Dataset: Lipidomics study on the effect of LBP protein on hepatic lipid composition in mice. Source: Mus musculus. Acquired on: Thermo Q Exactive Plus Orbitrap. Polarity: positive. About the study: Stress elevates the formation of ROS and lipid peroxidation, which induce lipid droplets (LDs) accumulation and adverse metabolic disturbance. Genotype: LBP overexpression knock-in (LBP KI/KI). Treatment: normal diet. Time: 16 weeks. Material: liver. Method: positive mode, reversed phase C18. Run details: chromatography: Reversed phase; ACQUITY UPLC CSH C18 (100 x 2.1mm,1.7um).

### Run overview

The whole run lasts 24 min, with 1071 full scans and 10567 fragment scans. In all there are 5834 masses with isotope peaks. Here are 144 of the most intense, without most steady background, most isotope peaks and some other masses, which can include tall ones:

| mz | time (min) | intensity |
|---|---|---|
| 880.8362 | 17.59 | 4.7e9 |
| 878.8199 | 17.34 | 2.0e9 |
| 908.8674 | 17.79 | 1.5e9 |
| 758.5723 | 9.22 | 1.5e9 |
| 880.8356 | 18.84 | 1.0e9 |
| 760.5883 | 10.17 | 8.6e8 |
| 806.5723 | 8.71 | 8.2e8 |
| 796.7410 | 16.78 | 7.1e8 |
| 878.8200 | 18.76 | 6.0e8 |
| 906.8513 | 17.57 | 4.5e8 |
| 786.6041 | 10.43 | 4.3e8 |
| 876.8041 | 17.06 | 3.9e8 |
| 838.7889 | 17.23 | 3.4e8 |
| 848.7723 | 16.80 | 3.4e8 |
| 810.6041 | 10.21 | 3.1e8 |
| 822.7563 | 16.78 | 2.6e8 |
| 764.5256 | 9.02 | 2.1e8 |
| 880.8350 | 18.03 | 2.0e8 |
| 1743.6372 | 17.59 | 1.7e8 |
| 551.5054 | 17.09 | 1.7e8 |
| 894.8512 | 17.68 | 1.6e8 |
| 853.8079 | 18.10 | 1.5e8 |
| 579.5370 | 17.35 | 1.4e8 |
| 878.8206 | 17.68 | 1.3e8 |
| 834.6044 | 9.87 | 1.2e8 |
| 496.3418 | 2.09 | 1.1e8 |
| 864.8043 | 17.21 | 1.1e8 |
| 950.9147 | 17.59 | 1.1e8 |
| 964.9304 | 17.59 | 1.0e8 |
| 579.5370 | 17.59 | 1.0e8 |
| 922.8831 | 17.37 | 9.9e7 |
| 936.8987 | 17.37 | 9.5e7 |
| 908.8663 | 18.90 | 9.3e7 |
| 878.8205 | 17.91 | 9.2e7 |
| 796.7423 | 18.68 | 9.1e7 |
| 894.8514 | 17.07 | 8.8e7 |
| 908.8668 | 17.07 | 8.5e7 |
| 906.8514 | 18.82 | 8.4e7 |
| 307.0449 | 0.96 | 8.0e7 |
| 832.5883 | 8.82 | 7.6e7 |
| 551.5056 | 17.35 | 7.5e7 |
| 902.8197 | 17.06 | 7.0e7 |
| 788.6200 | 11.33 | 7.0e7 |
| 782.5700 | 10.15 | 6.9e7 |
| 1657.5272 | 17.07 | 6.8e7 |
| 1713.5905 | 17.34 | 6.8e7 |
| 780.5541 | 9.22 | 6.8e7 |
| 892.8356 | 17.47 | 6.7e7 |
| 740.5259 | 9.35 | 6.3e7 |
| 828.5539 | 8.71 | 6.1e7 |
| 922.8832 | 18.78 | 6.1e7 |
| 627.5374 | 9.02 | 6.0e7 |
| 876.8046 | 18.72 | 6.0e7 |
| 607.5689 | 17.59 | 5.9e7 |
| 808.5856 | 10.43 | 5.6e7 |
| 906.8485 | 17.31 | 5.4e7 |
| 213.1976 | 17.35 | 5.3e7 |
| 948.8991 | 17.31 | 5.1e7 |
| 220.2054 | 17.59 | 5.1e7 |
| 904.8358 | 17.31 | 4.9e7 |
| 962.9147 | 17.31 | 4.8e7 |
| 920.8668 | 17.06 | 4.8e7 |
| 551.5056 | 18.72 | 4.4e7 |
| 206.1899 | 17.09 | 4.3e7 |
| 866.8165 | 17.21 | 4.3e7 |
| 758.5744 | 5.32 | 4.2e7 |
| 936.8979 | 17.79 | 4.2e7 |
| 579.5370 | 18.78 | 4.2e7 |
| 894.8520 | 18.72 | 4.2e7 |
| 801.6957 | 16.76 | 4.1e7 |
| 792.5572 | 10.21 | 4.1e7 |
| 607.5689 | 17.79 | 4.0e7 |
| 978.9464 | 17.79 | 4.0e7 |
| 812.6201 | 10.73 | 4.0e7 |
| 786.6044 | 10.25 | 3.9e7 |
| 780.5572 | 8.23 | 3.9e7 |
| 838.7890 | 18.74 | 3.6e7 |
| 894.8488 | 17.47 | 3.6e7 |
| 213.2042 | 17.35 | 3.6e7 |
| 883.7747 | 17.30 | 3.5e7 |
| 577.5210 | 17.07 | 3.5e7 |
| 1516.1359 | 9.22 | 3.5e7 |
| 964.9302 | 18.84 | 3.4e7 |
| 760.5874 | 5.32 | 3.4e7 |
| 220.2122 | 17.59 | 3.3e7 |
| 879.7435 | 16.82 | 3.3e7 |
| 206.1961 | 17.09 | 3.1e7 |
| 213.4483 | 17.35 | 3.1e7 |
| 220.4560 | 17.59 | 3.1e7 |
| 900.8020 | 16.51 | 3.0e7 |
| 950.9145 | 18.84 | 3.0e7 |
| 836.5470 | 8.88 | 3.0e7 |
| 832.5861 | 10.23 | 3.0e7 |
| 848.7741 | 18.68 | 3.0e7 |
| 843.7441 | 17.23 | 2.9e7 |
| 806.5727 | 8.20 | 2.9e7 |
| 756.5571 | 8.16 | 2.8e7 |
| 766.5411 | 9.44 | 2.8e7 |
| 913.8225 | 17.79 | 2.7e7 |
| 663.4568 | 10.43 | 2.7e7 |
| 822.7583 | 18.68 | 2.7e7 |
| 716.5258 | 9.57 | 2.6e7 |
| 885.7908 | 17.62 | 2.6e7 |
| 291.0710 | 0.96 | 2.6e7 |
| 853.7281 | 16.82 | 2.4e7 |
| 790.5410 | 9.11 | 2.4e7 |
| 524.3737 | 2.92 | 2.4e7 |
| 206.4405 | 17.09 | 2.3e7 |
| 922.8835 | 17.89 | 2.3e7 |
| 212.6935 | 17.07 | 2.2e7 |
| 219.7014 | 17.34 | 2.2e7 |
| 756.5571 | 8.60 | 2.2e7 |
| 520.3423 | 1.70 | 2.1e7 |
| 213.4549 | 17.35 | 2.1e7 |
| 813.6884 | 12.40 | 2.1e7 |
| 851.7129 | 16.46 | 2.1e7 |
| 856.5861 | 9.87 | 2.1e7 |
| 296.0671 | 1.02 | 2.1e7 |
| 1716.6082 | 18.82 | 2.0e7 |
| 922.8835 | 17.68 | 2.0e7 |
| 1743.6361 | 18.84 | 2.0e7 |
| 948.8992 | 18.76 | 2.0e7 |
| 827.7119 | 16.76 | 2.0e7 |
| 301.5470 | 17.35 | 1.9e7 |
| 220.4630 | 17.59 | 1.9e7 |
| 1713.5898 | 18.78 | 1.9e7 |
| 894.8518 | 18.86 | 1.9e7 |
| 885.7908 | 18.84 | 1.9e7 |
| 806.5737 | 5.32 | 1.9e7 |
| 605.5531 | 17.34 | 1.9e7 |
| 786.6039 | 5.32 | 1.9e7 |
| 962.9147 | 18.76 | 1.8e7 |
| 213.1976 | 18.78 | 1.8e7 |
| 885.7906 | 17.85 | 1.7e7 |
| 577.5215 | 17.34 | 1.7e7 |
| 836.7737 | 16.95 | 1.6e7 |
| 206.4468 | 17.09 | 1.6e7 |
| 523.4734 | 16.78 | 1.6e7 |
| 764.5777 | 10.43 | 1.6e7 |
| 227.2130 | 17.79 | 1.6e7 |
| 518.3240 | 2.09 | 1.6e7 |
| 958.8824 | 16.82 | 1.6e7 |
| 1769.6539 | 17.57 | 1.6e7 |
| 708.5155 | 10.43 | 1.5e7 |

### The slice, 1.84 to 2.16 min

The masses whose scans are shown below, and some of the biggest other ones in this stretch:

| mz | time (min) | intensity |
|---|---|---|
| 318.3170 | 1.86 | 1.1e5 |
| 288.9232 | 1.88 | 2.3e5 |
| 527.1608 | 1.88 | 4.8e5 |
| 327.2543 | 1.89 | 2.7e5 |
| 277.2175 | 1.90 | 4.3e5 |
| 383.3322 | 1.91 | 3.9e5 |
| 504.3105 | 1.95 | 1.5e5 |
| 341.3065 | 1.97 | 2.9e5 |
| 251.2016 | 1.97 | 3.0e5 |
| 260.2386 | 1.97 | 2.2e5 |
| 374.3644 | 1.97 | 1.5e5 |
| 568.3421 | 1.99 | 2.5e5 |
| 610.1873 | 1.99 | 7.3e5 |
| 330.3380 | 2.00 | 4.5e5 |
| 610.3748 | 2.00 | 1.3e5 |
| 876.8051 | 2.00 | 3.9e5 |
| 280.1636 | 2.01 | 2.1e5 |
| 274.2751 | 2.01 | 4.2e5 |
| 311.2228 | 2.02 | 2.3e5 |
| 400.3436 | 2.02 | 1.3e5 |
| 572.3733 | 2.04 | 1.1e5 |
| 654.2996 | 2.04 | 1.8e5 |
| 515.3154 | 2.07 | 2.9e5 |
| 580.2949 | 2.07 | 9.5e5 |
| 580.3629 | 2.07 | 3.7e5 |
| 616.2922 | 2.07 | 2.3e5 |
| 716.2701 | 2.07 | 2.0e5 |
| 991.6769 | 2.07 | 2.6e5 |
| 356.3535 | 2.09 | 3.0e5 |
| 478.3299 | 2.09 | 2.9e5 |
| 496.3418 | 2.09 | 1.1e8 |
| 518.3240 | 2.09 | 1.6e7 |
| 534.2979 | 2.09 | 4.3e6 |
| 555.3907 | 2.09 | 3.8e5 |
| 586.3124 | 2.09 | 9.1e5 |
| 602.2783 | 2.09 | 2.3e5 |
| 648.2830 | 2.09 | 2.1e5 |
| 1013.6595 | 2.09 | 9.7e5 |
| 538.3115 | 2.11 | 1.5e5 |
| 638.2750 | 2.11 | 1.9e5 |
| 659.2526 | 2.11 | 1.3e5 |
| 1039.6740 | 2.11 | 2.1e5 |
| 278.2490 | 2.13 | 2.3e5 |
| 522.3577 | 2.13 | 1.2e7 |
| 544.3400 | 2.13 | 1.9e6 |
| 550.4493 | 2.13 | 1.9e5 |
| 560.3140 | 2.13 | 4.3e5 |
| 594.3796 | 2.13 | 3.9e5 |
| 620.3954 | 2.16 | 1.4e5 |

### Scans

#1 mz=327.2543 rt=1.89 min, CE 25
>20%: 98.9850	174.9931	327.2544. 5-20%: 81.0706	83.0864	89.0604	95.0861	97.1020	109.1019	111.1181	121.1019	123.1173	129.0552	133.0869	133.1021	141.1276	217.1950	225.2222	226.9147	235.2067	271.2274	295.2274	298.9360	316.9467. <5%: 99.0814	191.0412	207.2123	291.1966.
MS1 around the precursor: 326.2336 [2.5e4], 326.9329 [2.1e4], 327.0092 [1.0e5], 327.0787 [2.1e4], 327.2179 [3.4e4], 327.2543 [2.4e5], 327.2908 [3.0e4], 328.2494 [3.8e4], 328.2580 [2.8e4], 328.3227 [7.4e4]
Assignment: Ion formula C19H35O4+; adduct and structure open. This scan alone may not settle the call.

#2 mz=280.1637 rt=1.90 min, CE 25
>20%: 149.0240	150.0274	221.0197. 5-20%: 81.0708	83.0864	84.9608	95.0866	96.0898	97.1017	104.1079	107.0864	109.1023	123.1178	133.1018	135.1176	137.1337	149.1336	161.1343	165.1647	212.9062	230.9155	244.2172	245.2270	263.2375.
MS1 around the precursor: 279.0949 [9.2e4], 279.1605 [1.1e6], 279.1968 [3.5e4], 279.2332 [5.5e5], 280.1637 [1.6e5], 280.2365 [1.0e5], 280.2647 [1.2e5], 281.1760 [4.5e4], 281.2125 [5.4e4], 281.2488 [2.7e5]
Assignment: Ion formula C16H23O4+; adduct and structure open. What was isolated is the M+1 isotope of that ion. The spectrum may be mixed.

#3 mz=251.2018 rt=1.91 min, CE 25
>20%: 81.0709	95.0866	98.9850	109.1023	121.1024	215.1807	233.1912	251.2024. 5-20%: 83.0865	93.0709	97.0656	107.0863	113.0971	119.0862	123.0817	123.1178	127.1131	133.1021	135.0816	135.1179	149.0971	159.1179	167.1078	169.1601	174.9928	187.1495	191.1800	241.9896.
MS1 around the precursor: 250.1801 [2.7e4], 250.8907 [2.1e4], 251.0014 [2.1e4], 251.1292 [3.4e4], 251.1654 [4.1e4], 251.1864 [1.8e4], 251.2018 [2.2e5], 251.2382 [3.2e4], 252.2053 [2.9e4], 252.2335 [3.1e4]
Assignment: Ion formula C16H27O2+; adduct and structure open. (p = 1.00).
Assigned peaks: 81.0709 C6H9+; 83.0865 C6H11+; 93.0709 C7H9+; 95.0866 C7H11+; 97.0656 C6H9O+; 107.0863 C8H11+; 109.1023 C8H13+; 113.0971 C7H13O+; 119.0862 C9H11+; 121.1024 C9H13+; 123.0817 C8H11O+; 123.1178 C9H15+; 127.1131 C8H15O+; 133.1021 C10H13+; 135.0816 C9H11O+; 135.1179 C10H15+; 149.0971 C10H13O+; 167.1078 C10H15O2+ (C6H12 lost); 169.1601 C11H21O+ (C5H6O lost); 187.1495 C14H19+; 215.1807 C16H23+ (2 H2O lost); 233.1912 C16H25O+ (H2O lost); 251.2024 precursor

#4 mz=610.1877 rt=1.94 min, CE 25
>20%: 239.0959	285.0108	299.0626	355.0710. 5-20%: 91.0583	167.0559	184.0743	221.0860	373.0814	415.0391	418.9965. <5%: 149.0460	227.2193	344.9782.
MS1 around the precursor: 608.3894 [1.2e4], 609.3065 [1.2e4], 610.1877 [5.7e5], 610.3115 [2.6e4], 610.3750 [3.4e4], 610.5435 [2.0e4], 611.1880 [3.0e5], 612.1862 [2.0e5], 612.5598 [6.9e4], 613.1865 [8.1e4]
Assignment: Likely siloxane background ion. (p = 0.95)

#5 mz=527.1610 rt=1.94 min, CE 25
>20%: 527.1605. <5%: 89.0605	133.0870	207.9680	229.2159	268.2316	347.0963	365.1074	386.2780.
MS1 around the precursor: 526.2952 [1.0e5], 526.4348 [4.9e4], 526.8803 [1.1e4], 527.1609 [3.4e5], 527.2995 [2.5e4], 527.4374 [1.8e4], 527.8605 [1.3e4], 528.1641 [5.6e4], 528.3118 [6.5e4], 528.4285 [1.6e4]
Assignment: Ion C18H32NaO16+, likely [M+Na]+ of C18H32O16; structure open.

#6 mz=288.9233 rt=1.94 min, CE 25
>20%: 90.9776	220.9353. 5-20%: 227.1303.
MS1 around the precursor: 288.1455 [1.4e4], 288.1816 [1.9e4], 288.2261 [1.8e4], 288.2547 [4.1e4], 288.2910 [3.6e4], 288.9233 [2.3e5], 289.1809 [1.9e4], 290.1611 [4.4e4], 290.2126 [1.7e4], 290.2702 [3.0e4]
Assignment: Likely inorganic or metal-containing ion. (p = 0.65)

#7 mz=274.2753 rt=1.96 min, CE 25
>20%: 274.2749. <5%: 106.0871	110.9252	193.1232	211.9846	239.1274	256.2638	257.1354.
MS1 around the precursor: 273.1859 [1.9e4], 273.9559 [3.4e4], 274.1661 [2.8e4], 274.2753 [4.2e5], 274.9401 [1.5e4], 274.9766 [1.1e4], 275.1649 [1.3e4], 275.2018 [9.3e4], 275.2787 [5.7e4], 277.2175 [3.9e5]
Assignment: Ion formula C16H36NO2+; adduct and structure open.

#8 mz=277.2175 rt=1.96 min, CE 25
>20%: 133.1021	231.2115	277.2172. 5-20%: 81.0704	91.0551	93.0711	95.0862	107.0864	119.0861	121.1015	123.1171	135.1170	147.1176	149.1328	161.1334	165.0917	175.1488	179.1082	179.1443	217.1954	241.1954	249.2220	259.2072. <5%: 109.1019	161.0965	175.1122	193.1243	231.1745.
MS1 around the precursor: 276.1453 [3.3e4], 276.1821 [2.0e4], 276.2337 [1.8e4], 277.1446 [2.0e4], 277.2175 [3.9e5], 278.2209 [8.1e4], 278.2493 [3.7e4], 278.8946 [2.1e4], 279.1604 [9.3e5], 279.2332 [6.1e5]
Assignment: Ion formula C18H29O2+; adduct and structure open. (p = 1.00).
Assigned peaks: 81.0704 C6H9+; 91.0551 C7H7+; 93.0711 C7H9+; 95.0862 C7H11+; 107.0864 C8H11+; 109.1019 C8H13+; 119.0861 C9H11+; 121.1015 C9H13+; 123.1171 C9H15+; 133.1021 C10H13+; 147.1176 C11H15+; 149.1328 C11H17+; 161.0965 C11H13O+; 161.1334 C12H17+; 165.0917 C10H13O2+; 175.1488 C13H19+; 179.1082 C11H15O2+ (C7H14 lost); 179.1443 C12H19O+ (C6H10O lost); 193.1243 C12H17O2+ (C6H12 lost); 259.2072 C18H27O+ (H2O lost); 277.2172 precursor

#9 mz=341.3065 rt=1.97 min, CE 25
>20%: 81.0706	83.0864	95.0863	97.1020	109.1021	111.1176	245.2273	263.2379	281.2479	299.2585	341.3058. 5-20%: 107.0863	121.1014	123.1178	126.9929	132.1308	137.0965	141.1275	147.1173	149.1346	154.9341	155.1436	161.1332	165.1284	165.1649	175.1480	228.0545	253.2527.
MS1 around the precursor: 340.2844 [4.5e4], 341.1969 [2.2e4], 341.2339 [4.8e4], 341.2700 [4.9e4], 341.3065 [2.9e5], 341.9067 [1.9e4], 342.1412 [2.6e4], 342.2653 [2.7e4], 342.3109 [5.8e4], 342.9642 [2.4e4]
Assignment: Ion C21H41O3+, likely [M+H]+ of C21H40O3; structure open. (p = 0.82).
Assigned peaks: 81.0706 C6H9+; 83.0864 C6H11+; 95.0863 C7H11+; 97.1020 C7H13+; 107.0863 C8H11+; 109.1021 C8H13+; 111.1176 C8H15+; 121.1014 C9H13+; 123.1178 C9H15+; 137.0965 C9H13O+; 147.1173 C11H15+; 149.1346 C11H17+; 155.1436 C10H19O+; 161.1332 C12H17+; 165.1284 C11H17O+; 165.1649 C12H21+; 341.3058 precursor

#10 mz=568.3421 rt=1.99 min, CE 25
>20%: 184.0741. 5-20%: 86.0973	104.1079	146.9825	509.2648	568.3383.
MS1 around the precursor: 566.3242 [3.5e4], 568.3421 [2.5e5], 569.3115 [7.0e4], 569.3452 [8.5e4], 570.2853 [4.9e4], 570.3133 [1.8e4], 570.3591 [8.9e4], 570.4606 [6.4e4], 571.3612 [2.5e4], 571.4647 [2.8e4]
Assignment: Likely the lipid LPC 22:6 (C30H50NO7P, [M+H]+). (p = 0.83).
Assigned peaks: 86.0973 C5H12N+; 104.1079 C5H14NO+; 184.0741 C5H15NO4P+; 568.3383 precursor

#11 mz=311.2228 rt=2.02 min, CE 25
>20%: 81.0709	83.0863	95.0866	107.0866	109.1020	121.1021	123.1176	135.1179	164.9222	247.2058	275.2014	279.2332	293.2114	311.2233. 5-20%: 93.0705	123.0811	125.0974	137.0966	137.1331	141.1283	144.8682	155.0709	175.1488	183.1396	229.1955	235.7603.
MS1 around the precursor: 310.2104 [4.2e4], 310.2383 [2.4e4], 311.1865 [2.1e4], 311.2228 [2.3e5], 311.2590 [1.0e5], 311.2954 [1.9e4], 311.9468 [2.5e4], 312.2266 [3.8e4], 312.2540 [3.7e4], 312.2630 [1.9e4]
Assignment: Ion formula C18H31O4+; adduct and structure open. (p = 1.00).
Assigned peaks: 81.0709 C6H9+; 83.0863 C6H11+; 93.0705 C7H9+; 95.0866 C7H11+; 107.0866 C8H11+; 109.1020 C8H13+; 121.1021 C9H13+; 123.0811 C8H11O+; 123.1176 C9H15+; 125.0974 C8H13O+; 135.1179 C10H15+; 137.0966 C9H13O+; 137.1331 C10H17+; 141.1283 C9H17O+; 155.0709 C8H11O3+; 175.1488 C13H19+; 183.1396 C11H19O2+; 311.2233 precursor

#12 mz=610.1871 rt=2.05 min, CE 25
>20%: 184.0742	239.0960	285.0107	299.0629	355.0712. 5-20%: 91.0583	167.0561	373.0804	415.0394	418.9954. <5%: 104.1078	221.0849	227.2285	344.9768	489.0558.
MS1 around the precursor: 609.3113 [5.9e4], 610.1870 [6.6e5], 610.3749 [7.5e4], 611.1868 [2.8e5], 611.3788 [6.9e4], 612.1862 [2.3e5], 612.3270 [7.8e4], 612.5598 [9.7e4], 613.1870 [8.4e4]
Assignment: Likely siloxane background ion. (p = 0.95)

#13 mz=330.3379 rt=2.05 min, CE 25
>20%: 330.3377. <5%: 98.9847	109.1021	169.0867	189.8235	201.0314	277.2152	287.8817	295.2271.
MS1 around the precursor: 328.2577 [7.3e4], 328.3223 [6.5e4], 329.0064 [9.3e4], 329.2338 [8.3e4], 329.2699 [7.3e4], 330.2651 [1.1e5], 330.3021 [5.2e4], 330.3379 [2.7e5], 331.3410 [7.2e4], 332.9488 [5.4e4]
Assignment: Best ion formula, uncertain: C20H44NO2+. This scan alone may not settle the call.

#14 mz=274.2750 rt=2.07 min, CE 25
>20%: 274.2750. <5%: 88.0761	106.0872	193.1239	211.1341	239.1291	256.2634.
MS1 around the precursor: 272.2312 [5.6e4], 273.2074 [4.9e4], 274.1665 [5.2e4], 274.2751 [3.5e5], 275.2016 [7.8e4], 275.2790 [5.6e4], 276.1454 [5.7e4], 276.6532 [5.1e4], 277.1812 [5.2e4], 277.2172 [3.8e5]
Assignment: Ion formula C16H36NO2+; adduct and structure open.

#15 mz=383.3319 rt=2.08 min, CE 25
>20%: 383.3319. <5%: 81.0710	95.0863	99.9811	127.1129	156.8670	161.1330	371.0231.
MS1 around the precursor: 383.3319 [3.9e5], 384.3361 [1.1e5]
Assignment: Best ion formula, uncertain: C27H43O+. (p = 0.66).
Assigned peaks: 81.0710 C6H9+; 95.0863 C7H11+; 127.1129 C8H15O+; 161.1330 C12H17+; 383.3319 precursor
Structure candidates for C27H42O [M+H]+, most likely first: 3,5-cholestadien-7-one, CC(C)CCCC(C)C1CCC2C3C(=O)C=C4C=CCCC4(C)C3CCC12C 0.42; CC(C)CCCC(C)C1CCC2C3C(C=O)=C4C=CCCC4(C)C3CCC12C 0.03; not listed 0.55

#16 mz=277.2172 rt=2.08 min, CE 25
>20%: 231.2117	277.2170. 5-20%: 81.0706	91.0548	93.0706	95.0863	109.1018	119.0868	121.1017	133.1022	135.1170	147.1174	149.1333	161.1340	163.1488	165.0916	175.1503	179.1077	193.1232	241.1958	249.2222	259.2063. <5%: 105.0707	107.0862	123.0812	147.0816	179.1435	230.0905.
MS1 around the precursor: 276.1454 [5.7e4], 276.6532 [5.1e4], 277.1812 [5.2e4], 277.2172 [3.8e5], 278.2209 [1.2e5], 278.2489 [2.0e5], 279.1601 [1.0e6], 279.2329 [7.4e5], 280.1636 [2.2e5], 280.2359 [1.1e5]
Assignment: Ion formula C18H29O2+; adduct and structure open. (p = 1.00).
Assigned peaks: 81.0706 C6H9+; 91.0548 C7H7+; 93.0706 C7H9+; 95.0863 C7H11+; 105.0707 C8H9+; 107.0862 C8H11+; 109.1018 C8H13+; 119.0868 C9H11+; 121.1017 C9H13+; 123.0812 C8H11O+; 133.1022 C10H13+; 135.1170 C10H15+; 147.0816 C10H11O+; 147.1174 C11H15+; 149.1333 C11H17+; 161.1340 C12H17+; 163.1488 C12H19+; 165.0916 C10H13O2+; 175.1503 C13H19+; 179.1077 C11H15O2+ (C7H14 lost); 193.1232 C12H17O2+ (C6H12 lost); 277.2170 precursor

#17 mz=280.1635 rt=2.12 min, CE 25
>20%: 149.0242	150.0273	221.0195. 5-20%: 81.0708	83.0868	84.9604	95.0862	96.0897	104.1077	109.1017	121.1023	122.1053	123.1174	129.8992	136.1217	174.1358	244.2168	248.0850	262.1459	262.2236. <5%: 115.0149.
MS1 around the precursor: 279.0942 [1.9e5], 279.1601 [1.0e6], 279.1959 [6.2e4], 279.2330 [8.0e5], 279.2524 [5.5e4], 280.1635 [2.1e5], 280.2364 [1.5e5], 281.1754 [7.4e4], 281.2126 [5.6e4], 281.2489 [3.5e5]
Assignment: Ion formula C16H23O4+; adduct and structure open. What was isolated is the M+1 isotope of that ion.

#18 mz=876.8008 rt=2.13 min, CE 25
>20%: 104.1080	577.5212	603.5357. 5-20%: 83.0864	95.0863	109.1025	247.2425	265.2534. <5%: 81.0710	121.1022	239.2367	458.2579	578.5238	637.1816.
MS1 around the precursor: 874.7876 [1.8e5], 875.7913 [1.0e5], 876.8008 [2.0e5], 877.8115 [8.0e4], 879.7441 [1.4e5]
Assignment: Ion formula C55H106NO6+; adduct and structure open.

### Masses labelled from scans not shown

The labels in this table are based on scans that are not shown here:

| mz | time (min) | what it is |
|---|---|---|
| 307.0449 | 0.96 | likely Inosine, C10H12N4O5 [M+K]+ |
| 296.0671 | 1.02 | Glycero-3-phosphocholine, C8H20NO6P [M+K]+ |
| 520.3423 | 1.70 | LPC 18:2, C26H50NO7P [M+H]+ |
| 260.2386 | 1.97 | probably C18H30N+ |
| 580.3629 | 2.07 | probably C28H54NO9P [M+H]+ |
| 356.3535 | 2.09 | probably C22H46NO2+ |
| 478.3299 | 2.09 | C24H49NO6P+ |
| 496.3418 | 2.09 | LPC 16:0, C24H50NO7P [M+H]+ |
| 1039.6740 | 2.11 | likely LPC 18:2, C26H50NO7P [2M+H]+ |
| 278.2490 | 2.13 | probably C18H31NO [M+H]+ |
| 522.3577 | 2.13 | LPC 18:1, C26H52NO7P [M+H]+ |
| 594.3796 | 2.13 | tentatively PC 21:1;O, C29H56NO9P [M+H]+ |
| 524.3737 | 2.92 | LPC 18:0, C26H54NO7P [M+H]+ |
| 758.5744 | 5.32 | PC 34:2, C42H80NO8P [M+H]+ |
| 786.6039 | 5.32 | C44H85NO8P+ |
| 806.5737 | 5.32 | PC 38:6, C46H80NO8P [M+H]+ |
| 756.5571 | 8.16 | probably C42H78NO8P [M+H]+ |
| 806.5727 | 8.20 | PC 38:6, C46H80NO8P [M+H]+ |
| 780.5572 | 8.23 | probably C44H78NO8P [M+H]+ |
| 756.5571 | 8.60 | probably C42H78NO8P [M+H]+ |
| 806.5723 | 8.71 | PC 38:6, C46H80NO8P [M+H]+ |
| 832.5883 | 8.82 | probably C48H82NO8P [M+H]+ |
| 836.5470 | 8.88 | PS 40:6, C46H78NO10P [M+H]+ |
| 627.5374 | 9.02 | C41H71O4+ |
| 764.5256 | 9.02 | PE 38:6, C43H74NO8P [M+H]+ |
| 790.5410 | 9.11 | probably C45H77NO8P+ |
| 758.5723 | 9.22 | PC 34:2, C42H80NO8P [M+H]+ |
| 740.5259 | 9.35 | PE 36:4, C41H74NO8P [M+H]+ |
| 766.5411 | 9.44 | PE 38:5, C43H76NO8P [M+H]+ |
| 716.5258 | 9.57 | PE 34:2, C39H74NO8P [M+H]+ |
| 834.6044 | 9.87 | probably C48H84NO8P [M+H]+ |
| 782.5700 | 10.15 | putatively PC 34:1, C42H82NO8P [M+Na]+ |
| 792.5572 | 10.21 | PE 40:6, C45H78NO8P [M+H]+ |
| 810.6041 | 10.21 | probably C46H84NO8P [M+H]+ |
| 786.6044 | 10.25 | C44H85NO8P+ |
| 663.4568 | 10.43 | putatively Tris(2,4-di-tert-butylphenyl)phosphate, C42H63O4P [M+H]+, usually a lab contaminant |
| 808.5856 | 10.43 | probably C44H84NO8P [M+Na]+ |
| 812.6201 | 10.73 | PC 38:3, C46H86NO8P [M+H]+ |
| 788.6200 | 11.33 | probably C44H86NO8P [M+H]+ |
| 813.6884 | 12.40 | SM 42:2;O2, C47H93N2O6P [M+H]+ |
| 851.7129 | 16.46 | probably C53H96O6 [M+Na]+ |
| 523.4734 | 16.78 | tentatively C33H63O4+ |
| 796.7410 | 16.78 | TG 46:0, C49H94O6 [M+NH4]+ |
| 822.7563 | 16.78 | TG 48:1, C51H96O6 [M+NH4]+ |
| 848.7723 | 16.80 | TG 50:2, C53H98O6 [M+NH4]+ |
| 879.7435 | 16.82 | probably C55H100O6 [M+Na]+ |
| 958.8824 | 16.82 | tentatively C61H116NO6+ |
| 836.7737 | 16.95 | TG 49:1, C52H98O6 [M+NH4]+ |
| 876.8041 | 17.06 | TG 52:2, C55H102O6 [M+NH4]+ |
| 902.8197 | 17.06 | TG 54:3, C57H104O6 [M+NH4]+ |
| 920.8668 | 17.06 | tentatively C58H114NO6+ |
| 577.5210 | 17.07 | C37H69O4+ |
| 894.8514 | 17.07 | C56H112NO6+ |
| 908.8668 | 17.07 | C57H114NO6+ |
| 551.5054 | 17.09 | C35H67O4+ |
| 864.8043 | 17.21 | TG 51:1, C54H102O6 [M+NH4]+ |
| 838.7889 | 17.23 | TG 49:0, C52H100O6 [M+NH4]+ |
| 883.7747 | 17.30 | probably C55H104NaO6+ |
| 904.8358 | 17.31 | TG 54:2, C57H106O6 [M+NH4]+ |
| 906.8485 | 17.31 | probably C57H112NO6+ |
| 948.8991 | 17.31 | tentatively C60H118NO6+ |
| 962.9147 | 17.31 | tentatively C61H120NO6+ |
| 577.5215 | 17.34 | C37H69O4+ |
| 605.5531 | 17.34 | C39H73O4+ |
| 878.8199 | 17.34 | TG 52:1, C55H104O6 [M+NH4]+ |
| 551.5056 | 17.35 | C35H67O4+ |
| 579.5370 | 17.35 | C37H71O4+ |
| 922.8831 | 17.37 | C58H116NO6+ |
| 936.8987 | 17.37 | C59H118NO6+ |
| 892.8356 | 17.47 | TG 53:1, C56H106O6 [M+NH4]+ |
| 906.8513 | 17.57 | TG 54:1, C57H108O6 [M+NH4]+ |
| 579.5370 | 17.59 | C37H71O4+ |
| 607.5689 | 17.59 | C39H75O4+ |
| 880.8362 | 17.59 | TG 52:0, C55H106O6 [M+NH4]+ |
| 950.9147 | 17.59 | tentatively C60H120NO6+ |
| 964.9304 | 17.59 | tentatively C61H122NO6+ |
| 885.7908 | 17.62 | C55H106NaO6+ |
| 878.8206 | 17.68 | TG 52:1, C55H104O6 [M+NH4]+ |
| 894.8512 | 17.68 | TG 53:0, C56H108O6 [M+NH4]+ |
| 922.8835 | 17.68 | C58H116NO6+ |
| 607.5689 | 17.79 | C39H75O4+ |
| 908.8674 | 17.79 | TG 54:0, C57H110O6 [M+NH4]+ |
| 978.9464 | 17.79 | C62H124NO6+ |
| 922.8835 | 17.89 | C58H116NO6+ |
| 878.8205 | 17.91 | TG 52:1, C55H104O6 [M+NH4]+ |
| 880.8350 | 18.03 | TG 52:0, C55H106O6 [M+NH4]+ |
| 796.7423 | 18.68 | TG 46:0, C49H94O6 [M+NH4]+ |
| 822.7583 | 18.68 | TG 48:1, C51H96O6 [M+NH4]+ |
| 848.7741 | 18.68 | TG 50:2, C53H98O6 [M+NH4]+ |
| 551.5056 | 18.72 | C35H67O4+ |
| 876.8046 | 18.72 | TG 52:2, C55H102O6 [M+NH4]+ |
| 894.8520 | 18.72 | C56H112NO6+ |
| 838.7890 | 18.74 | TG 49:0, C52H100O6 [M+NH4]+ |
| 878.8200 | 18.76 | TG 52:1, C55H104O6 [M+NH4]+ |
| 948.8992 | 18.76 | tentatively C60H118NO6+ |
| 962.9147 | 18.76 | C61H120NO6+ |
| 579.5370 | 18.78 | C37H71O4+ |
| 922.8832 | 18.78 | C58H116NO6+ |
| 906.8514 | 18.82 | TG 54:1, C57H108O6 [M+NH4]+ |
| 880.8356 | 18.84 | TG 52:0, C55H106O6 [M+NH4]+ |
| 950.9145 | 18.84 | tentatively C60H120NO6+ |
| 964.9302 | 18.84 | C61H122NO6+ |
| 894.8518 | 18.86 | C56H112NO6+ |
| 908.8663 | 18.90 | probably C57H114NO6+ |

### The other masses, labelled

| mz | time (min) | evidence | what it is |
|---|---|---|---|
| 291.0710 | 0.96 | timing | probably [M+Na]+ of the molecule that gives 307.0449 (likely Inosine) |
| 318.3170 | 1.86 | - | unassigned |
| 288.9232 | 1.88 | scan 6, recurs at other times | probably an inorganic or metal-containing ion (perhaps background, or a peak's tail) |
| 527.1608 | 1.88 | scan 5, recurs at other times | probably C18H32O16 [M+Na]+ (perhaps background, or a peak's tail) |
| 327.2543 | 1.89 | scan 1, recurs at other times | probably C19H35O4+ (perhaps background, or a peak's tail) |
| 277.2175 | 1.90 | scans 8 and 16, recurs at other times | C18H29O2+ (perhaps background, or a peak's tail) |
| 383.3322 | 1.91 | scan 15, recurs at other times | tentatively C27H43O+ (perhaps background, or a peak's tail) |
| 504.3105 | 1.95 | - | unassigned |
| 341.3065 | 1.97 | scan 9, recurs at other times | probably C21H40O3 [M+H]+ (perhaps background, or a peak's tail) |
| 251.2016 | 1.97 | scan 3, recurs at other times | C16H27O2+ (perhaps background, or a peak's tail) |
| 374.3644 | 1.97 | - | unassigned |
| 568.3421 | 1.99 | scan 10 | likely LPC 22:6, C30H50NO7P [M+H]+ |
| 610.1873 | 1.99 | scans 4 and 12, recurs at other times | probably a siloxane background ion (perhaps background, or a peak's tail) |
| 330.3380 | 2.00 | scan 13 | tentatively C20H44NO2+ |
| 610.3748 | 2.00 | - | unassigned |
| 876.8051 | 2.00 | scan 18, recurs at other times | probably C55H106NO6+ (perhaps background, or a peak's tail) |
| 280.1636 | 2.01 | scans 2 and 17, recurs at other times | perhaps an isotope peak of C16H23O4+ (perhaps background, or a peak's tail) |
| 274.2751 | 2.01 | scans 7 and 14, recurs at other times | probably C16H36NO2+ (perhaps background, or a peak's tail) |
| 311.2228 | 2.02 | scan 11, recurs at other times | C18H31O4+ (perhaps background, or a peak's tail) |
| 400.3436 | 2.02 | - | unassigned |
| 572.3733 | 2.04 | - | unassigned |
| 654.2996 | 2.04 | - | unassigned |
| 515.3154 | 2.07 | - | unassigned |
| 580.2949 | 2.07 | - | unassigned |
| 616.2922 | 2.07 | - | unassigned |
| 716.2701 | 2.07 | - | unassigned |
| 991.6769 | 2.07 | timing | probably [2M+H]+ of the molecule that gives 496.3418 (LPC 16:0) |
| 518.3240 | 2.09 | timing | probably [M+Na]+ of the molecule that gives 496.3418 (LPC 16:0) |
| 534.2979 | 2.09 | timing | probably [M+K]+ of the molecule that gives 496.3418 (LPC 16:0) |
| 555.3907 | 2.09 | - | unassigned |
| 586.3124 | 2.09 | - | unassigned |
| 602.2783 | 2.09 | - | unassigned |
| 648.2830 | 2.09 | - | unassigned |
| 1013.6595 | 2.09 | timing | probably [2M+Na]+ of the molecule that gives 496.3418 (LPC 16:0) |
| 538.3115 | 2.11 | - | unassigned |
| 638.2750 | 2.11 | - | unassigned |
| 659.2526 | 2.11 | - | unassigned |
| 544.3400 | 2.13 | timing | probably [M+Na]+ of the molecule that gives 522.3577 (LPC 18:1) |
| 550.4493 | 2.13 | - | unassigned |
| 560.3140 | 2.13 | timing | probably [M+K]+ of the molecule that gives 522.3577 (LPC 18:1) |
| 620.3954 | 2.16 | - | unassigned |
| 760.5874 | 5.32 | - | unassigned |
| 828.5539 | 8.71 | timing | probably [M+Na]+ of the molecule that gives 806.5723 (PC 38:6) |
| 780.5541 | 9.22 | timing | probably [M+Na]+ of the molecule that gives 758.5723 (PC 34:2) |
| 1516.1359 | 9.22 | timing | probably [2M+H]+ of the molecule that gives 758.5723 (PC 34:2) |
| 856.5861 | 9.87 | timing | probably [M+Na]+ of the molecule that gives 834.6044 (C48H84NO8P) |
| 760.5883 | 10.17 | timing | probably [M+H]+ of the molecule that gives 782.5700 (putatively PC 34:1) |
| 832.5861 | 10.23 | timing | probably [M+Na]+ of the molecule that gives 810.6041 (C46H84NO8P) |
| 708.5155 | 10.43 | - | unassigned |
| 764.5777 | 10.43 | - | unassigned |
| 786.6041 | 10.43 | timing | probably [M+H]+ of the molecule that gives 808.5856 (C44H84NO8P) |
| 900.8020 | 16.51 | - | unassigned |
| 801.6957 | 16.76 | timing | probably [M+Na]+ of the molecule that gives 796.7410 (TG 46:0) |
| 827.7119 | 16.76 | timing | probably [M+Na]+ of the molecule that gives 822.7563 (TG 48:1) |
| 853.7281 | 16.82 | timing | probably [M+Na]+ of the molecule that gives 848.7723 (TG 50:2) |
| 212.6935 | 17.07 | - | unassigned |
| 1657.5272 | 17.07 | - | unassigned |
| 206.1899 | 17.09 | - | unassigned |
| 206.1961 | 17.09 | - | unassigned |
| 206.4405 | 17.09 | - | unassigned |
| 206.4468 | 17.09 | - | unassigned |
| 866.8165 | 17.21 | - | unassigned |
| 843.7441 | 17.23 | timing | probably [M+Na]+ of the molecule that gives 838.7889 (TG 49:0) |
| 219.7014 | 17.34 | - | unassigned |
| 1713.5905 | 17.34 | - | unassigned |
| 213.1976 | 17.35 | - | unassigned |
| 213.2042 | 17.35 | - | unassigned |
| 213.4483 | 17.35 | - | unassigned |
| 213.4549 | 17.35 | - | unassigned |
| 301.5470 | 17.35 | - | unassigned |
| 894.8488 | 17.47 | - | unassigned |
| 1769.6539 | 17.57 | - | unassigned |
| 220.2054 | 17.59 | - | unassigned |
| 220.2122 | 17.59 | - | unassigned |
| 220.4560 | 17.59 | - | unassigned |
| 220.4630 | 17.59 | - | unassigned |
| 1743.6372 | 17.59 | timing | probably [2M+NH4]+ of the molecule that gives 880.8362 (TG 52:0) |
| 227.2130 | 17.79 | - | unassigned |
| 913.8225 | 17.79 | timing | probably [M+Na]+ of the molecule that gives 908.8674 (TG 54:0) |
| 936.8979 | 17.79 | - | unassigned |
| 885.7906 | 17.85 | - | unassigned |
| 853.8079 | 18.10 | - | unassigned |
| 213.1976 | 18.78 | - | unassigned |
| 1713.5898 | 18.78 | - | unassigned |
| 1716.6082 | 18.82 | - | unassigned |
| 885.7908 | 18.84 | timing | probably [M+Na]+ of the molecule that gives 880.8356 (TG 52:0) |
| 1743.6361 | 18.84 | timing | probably [2M+NH4]+ of the molecule that gives 880.8356 (TG 52:0) |

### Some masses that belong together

- At 0.96 min, 2 masses probably come from one molecule, likely Inosine (C10H12N4O5): 307.0449 [M+K]+ and 291.0710 [M+Na]+.
- At 2.09 min, 5 masses probably come from one molecule, LPC 16:0 (C24H50NO7P): 496.3418 [M+H]+, 518.3240 [M+Na]+, 534.2979 [M+K]+, 991.6769 [2M+H]+ and 1013.6595 [2M+Na]+.
- At 2.13 min, 3 masses probably come from one molecule, LPC 18:1 (C26H52NO7P): 522.3577 [M+H]+, 544.3400 [M+Na]+ and 560.3140 [M+K]+.
- At 8.71 min, 2 masses probably come from one molecule, PC 38:6 (C46H80NO8P): 806.5723 [M+H]+ and 828.5539 [M+Na]+.
- At 9.22 min, 3 masses probably come from one molecule, PC 34:2 (C42H80NO8P): 758.5723 [M+H]+, 780.5541 [M+Na]+ and 1516.1359 [2M+H]+.
- At 9.87 min, 2 masses probably come from one molecule, C48H84NO8P: 834.6044 [M+H]+ and 856.5861 [M+Na]+.
- At 10.15 min, 2 masses probably come from one molecule, putatively PC 34:1 (C42H82NO8P): 782.5700 [M+Na]+ and 760.5883 [M+H]+.
- At 10.21 min, 2 masses probably come from one molecule, C46H84NO8P: 810.6041 [M+H]+ and 832.5861 [M+Na]+.
- At 10.43 min, 2 masses probably come from one molecule, C44H84NO8P: 808.5856 [M+Na]+ and 786.6041 [M+H]+.
- At 16.78 min, 2 masses probably come from one molecule, TG 46:0 (C49H94O6): 796.7410 [M+NH4]+ and 801.6957 [M+Na]+.
- At 16.78 min, 2 masses probably come from one molecule, TG 48:1 (C51H96O6): 822.7563 [M+NH4]+ and 827.7119 [M+Na]+.
- At 16.80 min, 2 masses probably come from one molecule, TG 50:2 (C53H98O6): 848.7723 [M+NH4]+ and 853.7281 [M+Na]+.
- At 17.23 min, 2 masses probably come from one molecule, TG 49:0 (C52H100O6): 838.7889 [M+NH4]+ and 843.7441 [M+Na]+.
- At 17.59 min, 2 masses probably come from one molecule, TG 52:0 (C55H106O6): 880.8362 [M+NH4]+ and 1743.6372 [2M+NH4]+.
- At 17.79 min, 2 masses probably come from one molecule, TG 54:0 (C57H110O6): 908.8674 [M+NH4]+ and 913.8225 [M+Na]+.
- At 18.84 min, 3 masses probably come from one molecule, TG 52:0 (C55H106O6): 880.8356 [M+NH4]+, 885.7908 [M+Na]+ and 1743.6361 [2M+NH4]+.